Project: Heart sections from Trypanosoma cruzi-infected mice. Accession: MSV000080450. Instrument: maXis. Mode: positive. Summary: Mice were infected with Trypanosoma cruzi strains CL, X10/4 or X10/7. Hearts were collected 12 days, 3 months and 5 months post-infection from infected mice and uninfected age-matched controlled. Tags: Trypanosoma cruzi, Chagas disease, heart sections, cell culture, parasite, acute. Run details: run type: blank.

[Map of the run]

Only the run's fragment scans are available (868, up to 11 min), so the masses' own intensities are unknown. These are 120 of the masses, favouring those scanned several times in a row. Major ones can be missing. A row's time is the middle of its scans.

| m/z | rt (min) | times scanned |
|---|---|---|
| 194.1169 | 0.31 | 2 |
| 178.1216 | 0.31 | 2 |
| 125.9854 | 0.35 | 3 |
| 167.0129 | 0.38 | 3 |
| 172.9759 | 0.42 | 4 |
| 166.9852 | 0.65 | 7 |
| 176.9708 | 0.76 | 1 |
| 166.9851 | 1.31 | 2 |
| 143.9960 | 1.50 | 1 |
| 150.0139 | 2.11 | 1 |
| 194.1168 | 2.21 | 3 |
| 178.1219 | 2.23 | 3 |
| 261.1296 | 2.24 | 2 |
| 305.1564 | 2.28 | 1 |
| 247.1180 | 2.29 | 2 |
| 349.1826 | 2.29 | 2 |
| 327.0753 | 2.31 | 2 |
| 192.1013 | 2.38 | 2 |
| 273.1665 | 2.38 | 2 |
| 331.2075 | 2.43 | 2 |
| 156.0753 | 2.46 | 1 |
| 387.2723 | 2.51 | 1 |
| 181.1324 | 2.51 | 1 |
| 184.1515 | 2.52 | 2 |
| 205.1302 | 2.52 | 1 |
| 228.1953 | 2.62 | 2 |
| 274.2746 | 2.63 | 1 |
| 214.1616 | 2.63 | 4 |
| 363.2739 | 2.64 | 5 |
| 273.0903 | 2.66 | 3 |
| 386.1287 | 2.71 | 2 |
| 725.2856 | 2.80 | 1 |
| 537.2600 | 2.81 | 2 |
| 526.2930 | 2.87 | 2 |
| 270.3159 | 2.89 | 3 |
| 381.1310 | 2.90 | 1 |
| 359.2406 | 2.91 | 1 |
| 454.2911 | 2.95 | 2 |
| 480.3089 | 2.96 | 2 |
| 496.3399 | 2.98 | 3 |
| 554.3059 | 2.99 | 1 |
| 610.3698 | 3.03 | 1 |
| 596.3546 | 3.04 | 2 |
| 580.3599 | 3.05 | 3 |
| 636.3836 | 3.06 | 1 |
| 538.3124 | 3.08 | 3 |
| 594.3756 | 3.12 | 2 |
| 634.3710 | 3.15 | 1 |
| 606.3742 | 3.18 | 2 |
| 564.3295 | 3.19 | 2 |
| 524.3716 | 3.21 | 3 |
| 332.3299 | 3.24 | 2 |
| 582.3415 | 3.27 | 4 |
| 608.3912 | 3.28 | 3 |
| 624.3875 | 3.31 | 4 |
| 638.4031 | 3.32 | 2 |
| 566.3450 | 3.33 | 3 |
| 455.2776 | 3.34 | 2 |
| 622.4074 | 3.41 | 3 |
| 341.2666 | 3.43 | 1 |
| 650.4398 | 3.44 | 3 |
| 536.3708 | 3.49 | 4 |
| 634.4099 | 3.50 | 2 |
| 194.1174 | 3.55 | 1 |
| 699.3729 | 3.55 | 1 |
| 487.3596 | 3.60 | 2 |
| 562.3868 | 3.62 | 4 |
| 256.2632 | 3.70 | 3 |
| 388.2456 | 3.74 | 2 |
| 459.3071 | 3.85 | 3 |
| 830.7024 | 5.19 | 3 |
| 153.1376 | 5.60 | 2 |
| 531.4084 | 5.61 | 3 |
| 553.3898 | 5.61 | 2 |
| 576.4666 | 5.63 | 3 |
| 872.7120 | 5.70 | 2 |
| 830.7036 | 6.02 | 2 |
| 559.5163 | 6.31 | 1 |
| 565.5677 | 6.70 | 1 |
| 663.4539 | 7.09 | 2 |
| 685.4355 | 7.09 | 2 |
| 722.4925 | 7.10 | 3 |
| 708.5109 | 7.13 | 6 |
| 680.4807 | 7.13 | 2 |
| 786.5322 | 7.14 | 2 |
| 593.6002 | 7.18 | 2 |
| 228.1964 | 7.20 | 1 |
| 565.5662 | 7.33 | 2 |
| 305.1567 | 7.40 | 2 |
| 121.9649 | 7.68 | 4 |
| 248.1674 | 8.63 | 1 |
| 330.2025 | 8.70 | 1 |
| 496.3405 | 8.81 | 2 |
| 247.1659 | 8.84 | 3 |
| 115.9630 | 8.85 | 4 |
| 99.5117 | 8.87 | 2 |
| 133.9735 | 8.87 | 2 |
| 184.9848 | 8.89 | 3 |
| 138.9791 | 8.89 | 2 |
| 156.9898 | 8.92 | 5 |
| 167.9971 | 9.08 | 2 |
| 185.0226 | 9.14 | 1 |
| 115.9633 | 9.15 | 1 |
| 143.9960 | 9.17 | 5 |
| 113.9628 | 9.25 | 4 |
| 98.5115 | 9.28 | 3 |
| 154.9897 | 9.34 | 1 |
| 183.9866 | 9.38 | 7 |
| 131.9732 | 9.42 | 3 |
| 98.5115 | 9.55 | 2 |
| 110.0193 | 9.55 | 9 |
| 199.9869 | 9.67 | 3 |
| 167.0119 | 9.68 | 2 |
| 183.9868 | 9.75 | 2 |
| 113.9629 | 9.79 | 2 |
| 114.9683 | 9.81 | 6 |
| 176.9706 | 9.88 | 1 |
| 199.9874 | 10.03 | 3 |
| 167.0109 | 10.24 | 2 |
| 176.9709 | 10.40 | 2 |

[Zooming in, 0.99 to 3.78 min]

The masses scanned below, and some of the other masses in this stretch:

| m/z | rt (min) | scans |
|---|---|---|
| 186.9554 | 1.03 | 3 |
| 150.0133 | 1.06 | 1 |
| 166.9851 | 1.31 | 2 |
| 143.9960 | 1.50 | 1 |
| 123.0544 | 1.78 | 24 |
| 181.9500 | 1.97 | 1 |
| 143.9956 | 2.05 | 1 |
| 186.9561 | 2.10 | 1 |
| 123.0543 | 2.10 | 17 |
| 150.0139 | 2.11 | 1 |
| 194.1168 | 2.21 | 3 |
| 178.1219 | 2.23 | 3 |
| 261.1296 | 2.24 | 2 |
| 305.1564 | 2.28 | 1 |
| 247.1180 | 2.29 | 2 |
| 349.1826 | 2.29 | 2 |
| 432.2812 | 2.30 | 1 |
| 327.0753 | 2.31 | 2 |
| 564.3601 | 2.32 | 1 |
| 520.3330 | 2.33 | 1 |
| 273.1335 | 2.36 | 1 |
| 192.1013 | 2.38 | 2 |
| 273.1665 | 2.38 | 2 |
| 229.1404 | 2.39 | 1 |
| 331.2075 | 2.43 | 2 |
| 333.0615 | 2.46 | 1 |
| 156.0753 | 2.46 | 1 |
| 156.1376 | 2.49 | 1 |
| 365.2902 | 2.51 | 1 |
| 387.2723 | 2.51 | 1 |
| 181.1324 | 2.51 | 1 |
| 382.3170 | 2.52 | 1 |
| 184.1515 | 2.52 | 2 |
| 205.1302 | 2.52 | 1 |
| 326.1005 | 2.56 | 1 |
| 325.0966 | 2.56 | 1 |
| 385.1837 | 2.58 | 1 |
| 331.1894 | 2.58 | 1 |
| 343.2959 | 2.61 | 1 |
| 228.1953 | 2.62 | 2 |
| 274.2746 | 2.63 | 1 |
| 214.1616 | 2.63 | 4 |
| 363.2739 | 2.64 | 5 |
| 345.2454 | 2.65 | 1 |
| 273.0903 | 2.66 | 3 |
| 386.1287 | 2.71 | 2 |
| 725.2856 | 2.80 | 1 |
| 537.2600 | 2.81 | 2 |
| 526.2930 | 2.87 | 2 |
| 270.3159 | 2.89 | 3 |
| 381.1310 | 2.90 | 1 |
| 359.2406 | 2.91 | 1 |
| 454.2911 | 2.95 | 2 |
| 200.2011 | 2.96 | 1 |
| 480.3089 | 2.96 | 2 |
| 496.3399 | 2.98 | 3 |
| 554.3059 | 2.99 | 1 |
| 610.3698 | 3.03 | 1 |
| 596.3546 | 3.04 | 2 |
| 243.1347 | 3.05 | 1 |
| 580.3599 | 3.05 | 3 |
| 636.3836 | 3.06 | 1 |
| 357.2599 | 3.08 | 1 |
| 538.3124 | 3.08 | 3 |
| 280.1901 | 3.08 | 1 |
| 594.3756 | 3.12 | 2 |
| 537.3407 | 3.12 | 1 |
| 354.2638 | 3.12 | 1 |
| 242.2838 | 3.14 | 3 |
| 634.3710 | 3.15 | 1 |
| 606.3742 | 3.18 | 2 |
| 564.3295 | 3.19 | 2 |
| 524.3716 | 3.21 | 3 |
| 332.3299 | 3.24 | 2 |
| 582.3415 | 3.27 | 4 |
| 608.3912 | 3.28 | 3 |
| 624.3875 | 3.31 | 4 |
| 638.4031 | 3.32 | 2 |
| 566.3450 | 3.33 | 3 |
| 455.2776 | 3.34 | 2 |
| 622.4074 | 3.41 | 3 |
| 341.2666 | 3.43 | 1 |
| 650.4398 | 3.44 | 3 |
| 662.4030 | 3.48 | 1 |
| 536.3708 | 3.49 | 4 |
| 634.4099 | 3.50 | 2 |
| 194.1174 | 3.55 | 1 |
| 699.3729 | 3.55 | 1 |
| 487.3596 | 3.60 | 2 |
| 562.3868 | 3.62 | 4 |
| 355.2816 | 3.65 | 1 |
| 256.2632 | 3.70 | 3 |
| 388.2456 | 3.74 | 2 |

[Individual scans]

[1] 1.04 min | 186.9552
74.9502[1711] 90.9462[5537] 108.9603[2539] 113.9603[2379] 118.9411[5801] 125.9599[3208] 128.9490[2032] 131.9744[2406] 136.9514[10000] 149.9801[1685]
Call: Reads as inorganic or metal-containing ion. A better scan would help confirm this.

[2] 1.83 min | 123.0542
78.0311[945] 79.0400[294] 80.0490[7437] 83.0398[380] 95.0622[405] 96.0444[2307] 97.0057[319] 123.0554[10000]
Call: Tentatively Nicotinamide, NC(=O)c1cccnc1 (C6H6N2O, [M+H]+).
Peaks:
123.0554 = precursor
96.0444 = C5H6NO+ (HCN lost)
80.0490 = C5H6N+ (HNCO lost)
Chance of each structure for C6H6N2O [M+H]+:
64% Nicotinamide, NC(=O)c1cccnc1
36% something else

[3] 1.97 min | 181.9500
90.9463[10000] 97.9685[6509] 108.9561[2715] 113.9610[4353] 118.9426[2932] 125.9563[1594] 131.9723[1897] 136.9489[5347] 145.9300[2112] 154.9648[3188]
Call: Reads as inorganic or metal-containing ion. A better scan would help confirm this.

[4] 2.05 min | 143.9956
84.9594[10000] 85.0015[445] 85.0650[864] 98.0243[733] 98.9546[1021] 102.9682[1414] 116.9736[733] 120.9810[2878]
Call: Reads as inorganic or metal-containing ion.

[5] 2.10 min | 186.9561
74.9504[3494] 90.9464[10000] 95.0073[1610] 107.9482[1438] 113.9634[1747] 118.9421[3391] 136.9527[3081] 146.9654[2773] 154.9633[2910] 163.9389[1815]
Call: Reads as inorganic or metal-containing ion. A better scan would help confirm this.

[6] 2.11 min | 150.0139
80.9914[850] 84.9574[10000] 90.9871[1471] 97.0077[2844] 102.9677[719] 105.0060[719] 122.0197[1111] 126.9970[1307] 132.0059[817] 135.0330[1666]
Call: Reads as inorganic or metal-containing ion. A better scan would help confirm this.

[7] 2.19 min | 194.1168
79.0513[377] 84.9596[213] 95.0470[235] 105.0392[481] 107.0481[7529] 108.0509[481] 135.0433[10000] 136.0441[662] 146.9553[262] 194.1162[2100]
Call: Ion formula C11H16NO2+; adduct and structure open. A better scan would help confirm this.
Peaks:
194.1162 = precursor
135.0433 = C8H7O2+ (C3H9N lost)
107.0481 = C7H7O+ (C4H9NO lost)

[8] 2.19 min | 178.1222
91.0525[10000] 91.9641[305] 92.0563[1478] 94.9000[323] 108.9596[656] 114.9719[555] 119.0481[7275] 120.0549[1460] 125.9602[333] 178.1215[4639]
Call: Ion formula C11H16NO+; adduct and structure open. A better scan would help confirm this. Some main peaks are unassigned, so the spectrum may be mixed.

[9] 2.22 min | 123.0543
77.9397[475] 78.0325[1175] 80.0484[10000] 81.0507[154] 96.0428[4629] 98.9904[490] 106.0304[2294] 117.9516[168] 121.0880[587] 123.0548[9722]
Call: Tentatively Nicotinamide, NC(=O)c1cccnc1 (C6H6N2O, [M+H]+).
Peaks:
123.0548 = precursor
106.0304 = C6H4NO+ (NH3 lost)
80.0484 = C5H6N+ (HNCO lost)
78.0325 = C5H4N+ (CH3NO lost)
Chance of each structure for C6H6N2O [M+H]+:
64% Nicotinamide, NC(=O)c1cccnc1
36% something else

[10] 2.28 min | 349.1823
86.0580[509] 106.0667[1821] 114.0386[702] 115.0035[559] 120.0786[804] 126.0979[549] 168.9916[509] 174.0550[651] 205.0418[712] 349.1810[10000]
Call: Formula: undetermined. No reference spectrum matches.

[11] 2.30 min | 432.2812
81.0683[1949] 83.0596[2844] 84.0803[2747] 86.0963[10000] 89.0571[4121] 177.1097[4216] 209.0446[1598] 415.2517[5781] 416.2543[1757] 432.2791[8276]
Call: Best ion formula, uncertain: C18H42NO10+. The call may need more than this one scan.

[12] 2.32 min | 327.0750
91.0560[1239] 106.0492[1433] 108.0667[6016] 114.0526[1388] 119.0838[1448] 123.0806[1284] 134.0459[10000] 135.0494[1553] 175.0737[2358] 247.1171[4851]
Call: Precursor loses SO3 to 247.1171. Low-mass fragments fit 106.0492 C3H8NO3+. Formula: undetermined. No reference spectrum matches.

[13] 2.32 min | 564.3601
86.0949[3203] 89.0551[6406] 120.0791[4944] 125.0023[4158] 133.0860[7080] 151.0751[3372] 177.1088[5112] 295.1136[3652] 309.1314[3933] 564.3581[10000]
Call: Best ion formula, uncertain: C24H54NO13+.

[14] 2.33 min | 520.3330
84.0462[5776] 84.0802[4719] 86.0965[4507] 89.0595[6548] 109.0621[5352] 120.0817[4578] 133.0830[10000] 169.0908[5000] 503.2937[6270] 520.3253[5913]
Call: Low-mass fragments fit 120.0817 C8H10N+, 89.0595 C4H9O2+, 86.0965 C5H12N+, 84.0802 C5H10N+. Formula: undetermined. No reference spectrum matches.

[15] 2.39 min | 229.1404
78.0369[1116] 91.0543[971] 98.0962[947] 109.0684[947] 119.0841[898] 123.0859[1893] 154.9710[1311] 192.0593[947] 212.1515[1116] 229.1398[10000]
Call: Low-mass fragments fit 98.0962 C6H12N+. Formula: undetermined. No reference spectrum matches.

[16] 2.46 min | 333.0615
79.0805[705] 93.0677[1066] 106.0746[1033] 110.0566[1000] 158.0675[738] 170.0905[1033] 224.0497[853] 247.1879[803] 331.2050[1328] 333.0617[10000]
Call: Best ion formula, uncertain: C12H14N4NaO4S+. Another ion of the same compound would help confirm this.
Peaks:
333.0617 = precursor
224.0497 = C9H10N3O2S+
158.0675 = C7H9N3Na+

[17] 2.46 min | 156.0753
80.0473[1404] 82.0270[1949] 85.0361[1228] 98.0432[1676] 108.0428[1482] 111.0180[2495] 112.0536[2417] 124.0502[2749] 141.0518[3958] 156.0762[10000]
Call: Ion formula C6H10N3O2+; adduct and structure open. A better scan would help confirm this.

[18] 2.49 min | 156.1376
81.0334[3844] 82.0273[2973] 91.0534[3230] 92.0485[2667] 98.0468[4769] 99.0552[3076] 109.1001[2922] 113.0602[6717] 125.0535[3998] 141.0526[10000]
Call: Best ion formula, uncertain: C9H18NO+. A better scan would help confirm this. Some main peaks are unassigned, so the spectrum may be mixed.

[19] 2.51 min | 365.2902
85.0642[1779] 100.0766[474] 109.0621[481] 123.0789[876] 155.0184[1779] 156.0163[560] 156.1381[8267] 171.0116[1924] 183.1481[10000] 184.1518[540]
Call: Ion formula C20H37N4O2+; adduct and structure open. A better scan would help confirm this.
Peaks:
183.1481 = C10H19N2O+
156.1381 = C9H18NO+
100.0766 = C5H10NO+
85.0642 = C5H9O+

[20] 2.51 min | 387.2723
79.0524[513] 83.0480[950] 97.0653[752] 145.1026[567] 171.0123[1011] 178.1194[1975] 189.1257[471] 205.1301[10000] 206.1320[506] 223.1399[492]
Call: Ion formula C20H36N4NaO2+; adduct and structure open. A better scan would help confirm this.
Peaks:
223.1399 = C10H20N2NaO2+
205.1301 = C10H18N2NaO+
178.1194 = C9H17NNaO+
145.1026 = C11H13+
97.0653 = C6H9O+

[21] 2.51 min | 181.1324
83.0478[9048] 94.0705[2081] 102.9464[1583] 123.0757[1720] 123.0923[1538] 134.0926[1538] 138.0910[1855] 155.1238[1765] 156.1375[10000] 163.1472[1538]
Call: Low-mass fragments fit 123.0923 C7H11N2+. Formula: undetermined. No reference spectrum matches.

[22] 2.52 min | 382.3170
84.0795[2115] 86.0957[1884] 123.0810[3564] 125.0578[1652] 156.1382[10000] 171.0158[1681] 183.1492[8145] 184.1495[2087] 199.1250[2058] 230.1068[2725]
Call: Low-mass fragments fit 86.0957 C5H12N+, 84.0795 C5H10N+. Formula: undetermined. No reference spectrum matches.

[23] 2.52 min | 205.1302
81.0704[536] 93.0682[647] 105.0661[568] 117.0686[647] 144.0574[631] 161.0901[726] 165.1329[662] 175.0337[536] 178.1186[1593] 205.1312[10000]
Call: Precursor loses HCN to 178.1186. Low-mass fragments fit 81.0704 C6H9+. Formula: undetermined. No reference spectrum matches.

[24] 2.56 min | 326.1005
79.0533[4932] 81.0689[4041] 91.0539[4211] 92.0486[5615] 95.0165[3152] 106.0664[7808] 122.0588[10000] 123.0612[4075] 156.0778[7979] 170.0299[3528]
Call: Best ion formula, uncertain: C13H17N4O4S+. What was isolated is the M+1 isotope of that ion.

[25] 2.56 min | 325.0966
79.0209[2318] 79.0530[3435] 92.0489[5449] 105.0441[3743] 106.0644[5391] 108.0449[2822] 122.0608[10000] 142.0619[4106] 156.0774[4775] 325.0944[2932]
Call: Ion C13H17N4O4S+, likely [M+H]+ of C13H16N4O4S; structure open. A better scan would help confirm this.
Peaks:
325.0944 = precursor
156.0774 = C6H10N3O2+
142.0619 = C5H8N3O2+
122.0608 = C7H8NO+
108.0449 = C6H6NO+
106.0644 = C7H8N+
105.0441 = C6H5N2+
92.0489 = C6H6N+
79.0530 = C6H7+
79.0209 = C2H7OS+
Chance of each structure for C13H16N4O4S [M+H]+:
16% CCOc1ncnc(NS(=O)(=O)c2ccc(N)cc2)c1OC
84% something else

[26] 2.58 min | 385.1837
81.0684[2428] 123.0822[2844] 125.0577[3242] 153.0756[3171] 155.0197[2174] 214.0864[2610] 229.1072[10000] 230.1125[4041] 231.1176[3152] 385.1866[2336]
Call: Best ion formula, uncertain: C17H30NaO8+. Another ion of the same compound would help confirm this.
Peaks:
385.1866 = precursor
153.0756 = C5H13O5+
125.0577 = C5H10NaO2+

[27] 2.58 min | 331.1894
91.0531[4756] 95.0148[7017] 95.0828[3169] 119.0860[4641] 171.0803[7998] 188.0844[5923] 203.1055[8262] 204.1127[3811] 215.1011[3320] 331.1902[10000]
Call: Best ion formula, uncertain: C20H27O4+.
Peaks:
331.1902 = precursor
203.1055 = C13H15O2+
171.0803 = C12H11O+
119.0860 = C9H11+
91.0531 = C7H7+

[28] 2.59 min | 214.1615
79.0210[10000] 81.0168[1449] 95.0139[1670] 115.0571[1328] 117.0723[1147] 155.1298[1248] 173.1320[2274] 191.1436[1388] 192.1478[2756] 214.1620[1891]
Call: Formula: undetermined. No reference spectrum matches.

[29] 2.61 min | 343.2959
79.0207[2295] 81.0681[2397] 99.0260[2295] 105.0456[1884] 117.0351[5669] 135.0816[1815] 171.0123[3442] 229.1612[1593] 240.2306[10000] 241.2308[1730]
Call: Best ion formula, uncertain: C19H39N2O3+.
Peaks:
240.2306 = C15H30NO+
135.0816 = C9H11O+
117.0351 = C8H5O+
105.0456 = C6H5N2+

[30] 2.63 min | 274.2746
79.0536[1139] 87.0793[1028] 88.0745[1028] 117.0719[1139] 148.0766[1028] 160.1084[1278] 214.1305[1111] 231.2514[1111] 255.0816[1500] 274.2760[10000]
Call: Best ion formula, uncertain: C16H36NO2+. A better scan would help confirm this.

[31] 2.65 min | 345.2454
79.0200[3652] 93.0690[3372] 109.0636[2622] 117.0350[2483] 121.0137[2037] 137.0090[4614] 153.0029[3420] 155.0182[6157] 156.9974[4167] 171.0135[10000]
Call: Best ion formula, uncertain: C22H33O3+. A better scan would help confirm this. Some main peaks are unassigned, so the spectrum may be mixed.

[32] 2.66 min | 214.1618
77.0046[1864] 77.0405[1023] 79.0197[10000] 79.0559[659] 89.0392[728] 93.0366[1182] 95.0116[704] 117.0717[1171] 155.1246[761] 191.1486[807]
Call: Low-mass fragments fit 89.0392 C7H5+, 79.0559 C6H7+. Formula: undetermined. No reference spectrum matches.

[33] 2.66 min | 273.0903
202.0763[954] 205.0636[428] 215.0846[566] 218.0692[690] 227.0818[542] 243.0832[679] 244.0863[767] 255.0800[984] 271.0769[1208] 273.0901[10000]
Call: Ion formula C19H13O2+; adduct and structure open.
Peaks:
273.0901 = precursor
255.0800 = C19H11O+ (H2O lost)
243.0832 = C18H11O+ (CH2O lost)
215.0846 = C17H11+ (C2H2O2 lost)
205.0636 = C15H9O+ (C4H4O lost)

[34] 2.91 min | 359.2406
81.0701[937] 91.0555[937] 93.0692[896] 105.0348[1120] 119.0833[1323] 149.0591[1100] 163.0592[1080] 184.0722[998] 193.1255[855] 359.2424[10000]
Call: Low-mass fragments fit 81.0701 C6H9+. Formula: undetermined. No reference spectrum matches.

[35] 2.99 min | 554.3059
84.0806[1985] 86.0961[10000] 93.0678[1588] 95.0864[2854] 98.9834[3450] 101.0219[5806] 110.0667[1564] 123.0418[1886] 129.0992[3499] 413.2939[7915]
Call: Ion formula C25H49NO10P+; adduct and structure open. A better scan would help confirm this.
Peaks:
413.2939 = C23H41O6+
101.0219 = C4H5O3+
98.9834 = H4O4P+
95.0864 = C7H11+
86.0961 = C5H12N+
84.0806 = C5H10N+

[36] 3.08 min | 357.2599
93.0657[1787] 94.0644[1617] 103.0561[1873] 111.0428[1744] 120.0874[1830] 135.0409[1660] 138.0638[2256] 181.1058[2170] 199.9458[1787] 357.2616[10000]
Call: Best ion formula, uncertain: C20H37O5+. Another ion of the same compound would help confirm this. Some main peaks are unassigned, so the spectrum may be mixed.

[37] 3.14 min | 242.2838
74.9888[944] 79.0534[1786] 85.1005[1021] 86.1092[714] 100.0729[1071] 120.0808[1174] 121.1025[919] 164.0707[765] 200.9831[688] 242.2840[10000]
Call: Best ion formula, uncertain: C16H36N+.

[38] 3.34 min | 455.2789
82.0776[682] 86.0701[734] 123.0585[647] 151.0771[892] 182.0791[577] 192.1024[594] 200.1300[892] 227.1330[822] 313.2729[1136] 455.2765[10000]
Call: Low-mass fragments fit 86.0701 C3H8N3+. Formula: undetermined. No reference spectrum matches.

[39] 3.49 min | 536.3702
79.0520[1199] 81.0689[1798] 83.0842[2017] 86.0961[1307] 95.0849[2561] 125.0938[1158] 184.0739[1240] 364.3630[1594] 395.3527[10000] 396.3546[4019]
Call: Ion formula C27H55NO7P+; adduct and structure open. A better scan would help confirm this.
Peaks:
395.3527 = C25H47O3+
184.0739 = C5H15NO4P+
95.0849 = C7H11+
86.0961 = C5H12N+
83.0842 = C6H11+
81.0689 = C6H9+

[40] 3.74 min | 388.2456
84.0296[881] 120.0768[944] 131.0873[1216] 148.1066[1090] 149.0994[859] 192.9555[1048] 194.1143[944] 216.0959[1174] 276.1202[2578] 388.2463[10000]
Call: Low-mass fragments fit 148.1066 C5H14N3O2+. Formula: undetermined. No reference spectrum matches.

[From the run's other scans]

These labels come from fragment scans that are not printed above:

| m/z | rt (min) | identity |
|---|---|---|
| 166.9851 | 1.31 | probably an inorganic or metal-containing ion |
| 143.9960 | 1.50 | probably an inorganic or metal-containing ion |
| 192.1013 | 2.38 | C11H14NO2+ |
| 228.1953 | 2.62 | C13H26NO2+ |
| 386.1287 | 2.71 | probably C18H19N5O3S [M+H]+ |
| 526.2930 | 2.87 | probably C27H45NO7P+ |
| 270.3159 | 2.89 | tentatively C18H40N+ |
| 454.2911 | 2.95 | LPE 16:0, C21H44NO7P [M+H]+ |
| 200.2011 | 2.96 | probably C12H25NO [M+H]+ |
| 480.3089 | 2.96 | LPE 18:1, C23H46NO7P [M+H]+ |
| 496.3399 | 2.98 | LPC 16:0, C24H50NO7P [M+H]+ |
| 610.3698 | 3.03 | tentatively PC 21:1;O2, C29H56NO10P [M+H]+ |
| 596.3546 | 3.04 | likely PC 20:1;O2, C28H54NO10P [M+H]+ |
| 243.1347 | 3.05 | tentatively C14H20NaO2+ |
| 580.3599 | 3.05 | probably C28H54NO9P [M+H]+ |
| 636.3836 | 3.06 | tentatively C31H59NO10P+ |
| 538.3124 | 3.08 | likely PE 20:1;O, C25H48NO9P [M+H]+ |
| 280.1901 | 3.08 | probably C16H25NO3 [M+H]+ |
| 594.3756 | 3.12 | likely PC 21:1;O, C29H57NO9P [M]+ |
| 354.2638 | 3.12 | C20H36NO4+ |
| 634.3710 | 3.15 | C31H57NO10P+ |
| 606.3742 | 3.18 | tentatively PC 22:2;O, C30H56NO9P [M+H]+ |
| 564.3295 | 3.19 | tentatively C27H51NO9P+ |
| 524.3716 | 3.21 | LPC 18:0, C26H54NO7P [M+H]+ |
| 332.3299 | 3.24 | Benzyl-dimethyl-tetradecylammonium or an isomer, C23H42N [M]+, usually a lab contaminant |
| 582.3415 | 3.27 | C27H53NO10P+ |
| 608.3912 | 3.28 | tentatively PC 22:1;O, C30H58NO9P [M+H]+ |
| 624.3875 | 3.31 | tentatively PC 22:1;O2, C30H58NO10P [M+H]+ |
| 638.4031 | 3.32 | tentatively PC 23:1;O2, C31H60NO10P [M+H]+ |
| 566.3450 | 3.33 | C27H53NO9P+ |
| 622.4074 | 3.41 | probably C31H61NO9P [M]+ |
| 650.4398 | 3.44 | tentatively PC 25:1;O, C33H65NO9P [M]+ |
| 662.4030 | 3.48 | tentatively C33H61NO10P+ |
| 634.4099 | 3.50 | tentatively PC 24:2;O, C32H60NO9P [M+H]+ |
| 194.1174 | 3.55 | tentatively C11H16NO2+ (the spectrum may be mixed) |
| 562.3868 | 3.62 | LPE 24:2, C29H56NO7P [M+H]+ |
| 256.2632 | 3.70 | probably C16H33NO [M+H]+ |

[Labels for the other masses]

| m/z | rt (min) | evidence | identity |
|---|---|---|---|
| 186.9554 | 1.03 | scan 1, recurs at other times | probably an inorganic or metal-containing ion (perhaps background, or a peak's tail) |
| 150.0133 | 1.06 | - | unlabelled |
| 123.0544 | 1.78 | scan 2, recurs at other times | tentatively Nicotinamide, C6H6N2O [M+H]+ (perhaps background, or a peak's tail) |
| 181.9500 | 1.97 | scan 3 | probably an inorganic or metal-containing ion |
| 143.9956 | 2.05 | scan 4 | probably an inorganic or metal-containing ion |
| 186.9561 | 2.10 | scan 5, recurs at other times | probably an inorganic or metal-containing ion (perhaps background, or a peak's tail) |
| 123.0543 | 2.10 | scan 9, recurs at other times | tentatively Nicotinamide, C6H6N2O [M+H]+ (perhaps background, or a peak's tail) |
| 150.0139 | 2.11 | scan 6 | probably an inorganic or metal-containing ion |
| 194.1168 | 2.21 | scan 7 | probably C11H16NO2+ |
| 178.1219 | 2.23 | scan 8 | probably C11H16NO+ (the spectrum may be mixed) |
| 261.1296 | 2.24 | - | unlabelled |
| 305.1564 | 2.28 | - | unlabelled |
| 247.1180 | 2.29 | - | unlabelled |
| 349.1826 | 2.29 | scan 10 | unlabelled |
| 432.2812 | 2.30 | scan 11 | tentatively C18H42NO10+ |
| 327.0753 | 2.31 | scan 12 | unlabelled |
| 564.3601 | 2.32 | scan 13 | tentatively C24H54NO13+ |
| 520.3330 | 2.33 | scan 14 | unlabelled |
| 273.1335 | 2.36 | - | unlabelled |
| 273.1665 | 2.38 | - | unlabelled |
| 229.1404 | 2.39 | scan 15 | unlabelled |
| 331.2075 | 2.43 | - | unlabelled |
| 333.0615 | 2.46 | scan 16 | tentatively C12H14N4NaO4S+ |
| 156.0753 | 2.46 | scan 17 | probably C6H10N3O2+ |
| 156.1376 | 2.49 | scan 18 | tentatively C9H18NO+ (the spectrum may be mixed) |
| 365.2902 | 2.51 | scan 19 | probably C20H37N4O2+ |
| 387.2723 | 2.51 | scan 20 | probably C20H36N4NaO2+ |
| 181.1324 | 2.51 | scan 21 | unlabelled |
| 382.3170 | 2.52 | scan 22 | unlabelled |
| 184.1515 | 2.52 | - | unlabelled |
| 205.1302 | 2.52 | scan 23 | unlabelled |
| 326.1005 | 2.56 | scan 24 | perhaps an isotope peak of C13H17N4O4S+ |
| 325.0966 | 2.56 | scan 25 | probably C13H16N4O4S [M+H]+ |
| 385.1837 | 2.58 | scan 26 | tentatively C17H30NaO8+ |
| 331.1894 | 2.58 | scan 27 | tentatively C20H27O4+ |
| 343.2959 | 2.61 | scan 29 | tentatively C19H39N2O3+ |
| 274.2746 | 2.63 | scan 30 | tentatively C16H36NO2+ |
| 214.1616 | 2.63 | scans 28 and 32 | unlabelled |
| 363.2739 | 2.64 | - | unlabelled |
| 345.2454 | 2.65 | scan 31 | tentatively C22H33O3+ (the spectrum may be mixed) |
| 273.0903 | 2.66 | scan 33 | C19H13O2+ |
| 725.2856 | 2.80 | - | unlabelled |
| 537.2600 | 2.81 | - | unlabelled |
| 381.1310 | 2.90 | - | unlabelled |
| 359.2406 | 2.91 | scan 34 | unlabelled |
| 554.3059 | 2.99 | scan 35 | probably C25H49NO10P+ |
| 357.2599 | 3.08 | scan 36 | tentatively C20H37O5+ (the spectrum may be mixed) |
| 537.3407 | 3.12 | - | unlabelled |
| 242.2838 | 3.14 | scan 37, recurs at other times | tentatively C16H36N+ (perhaps background, or a peak's tail) |
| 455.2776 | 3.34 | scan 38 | unlabelled |
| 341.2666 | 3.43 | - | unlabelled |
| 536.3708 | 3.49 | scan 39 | probably C27H55NO7P+ |
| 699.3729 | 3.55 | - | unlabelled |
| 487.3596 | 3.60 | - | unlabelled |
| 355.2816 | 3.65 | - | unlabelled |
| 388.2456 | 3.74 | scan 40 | unlabelled |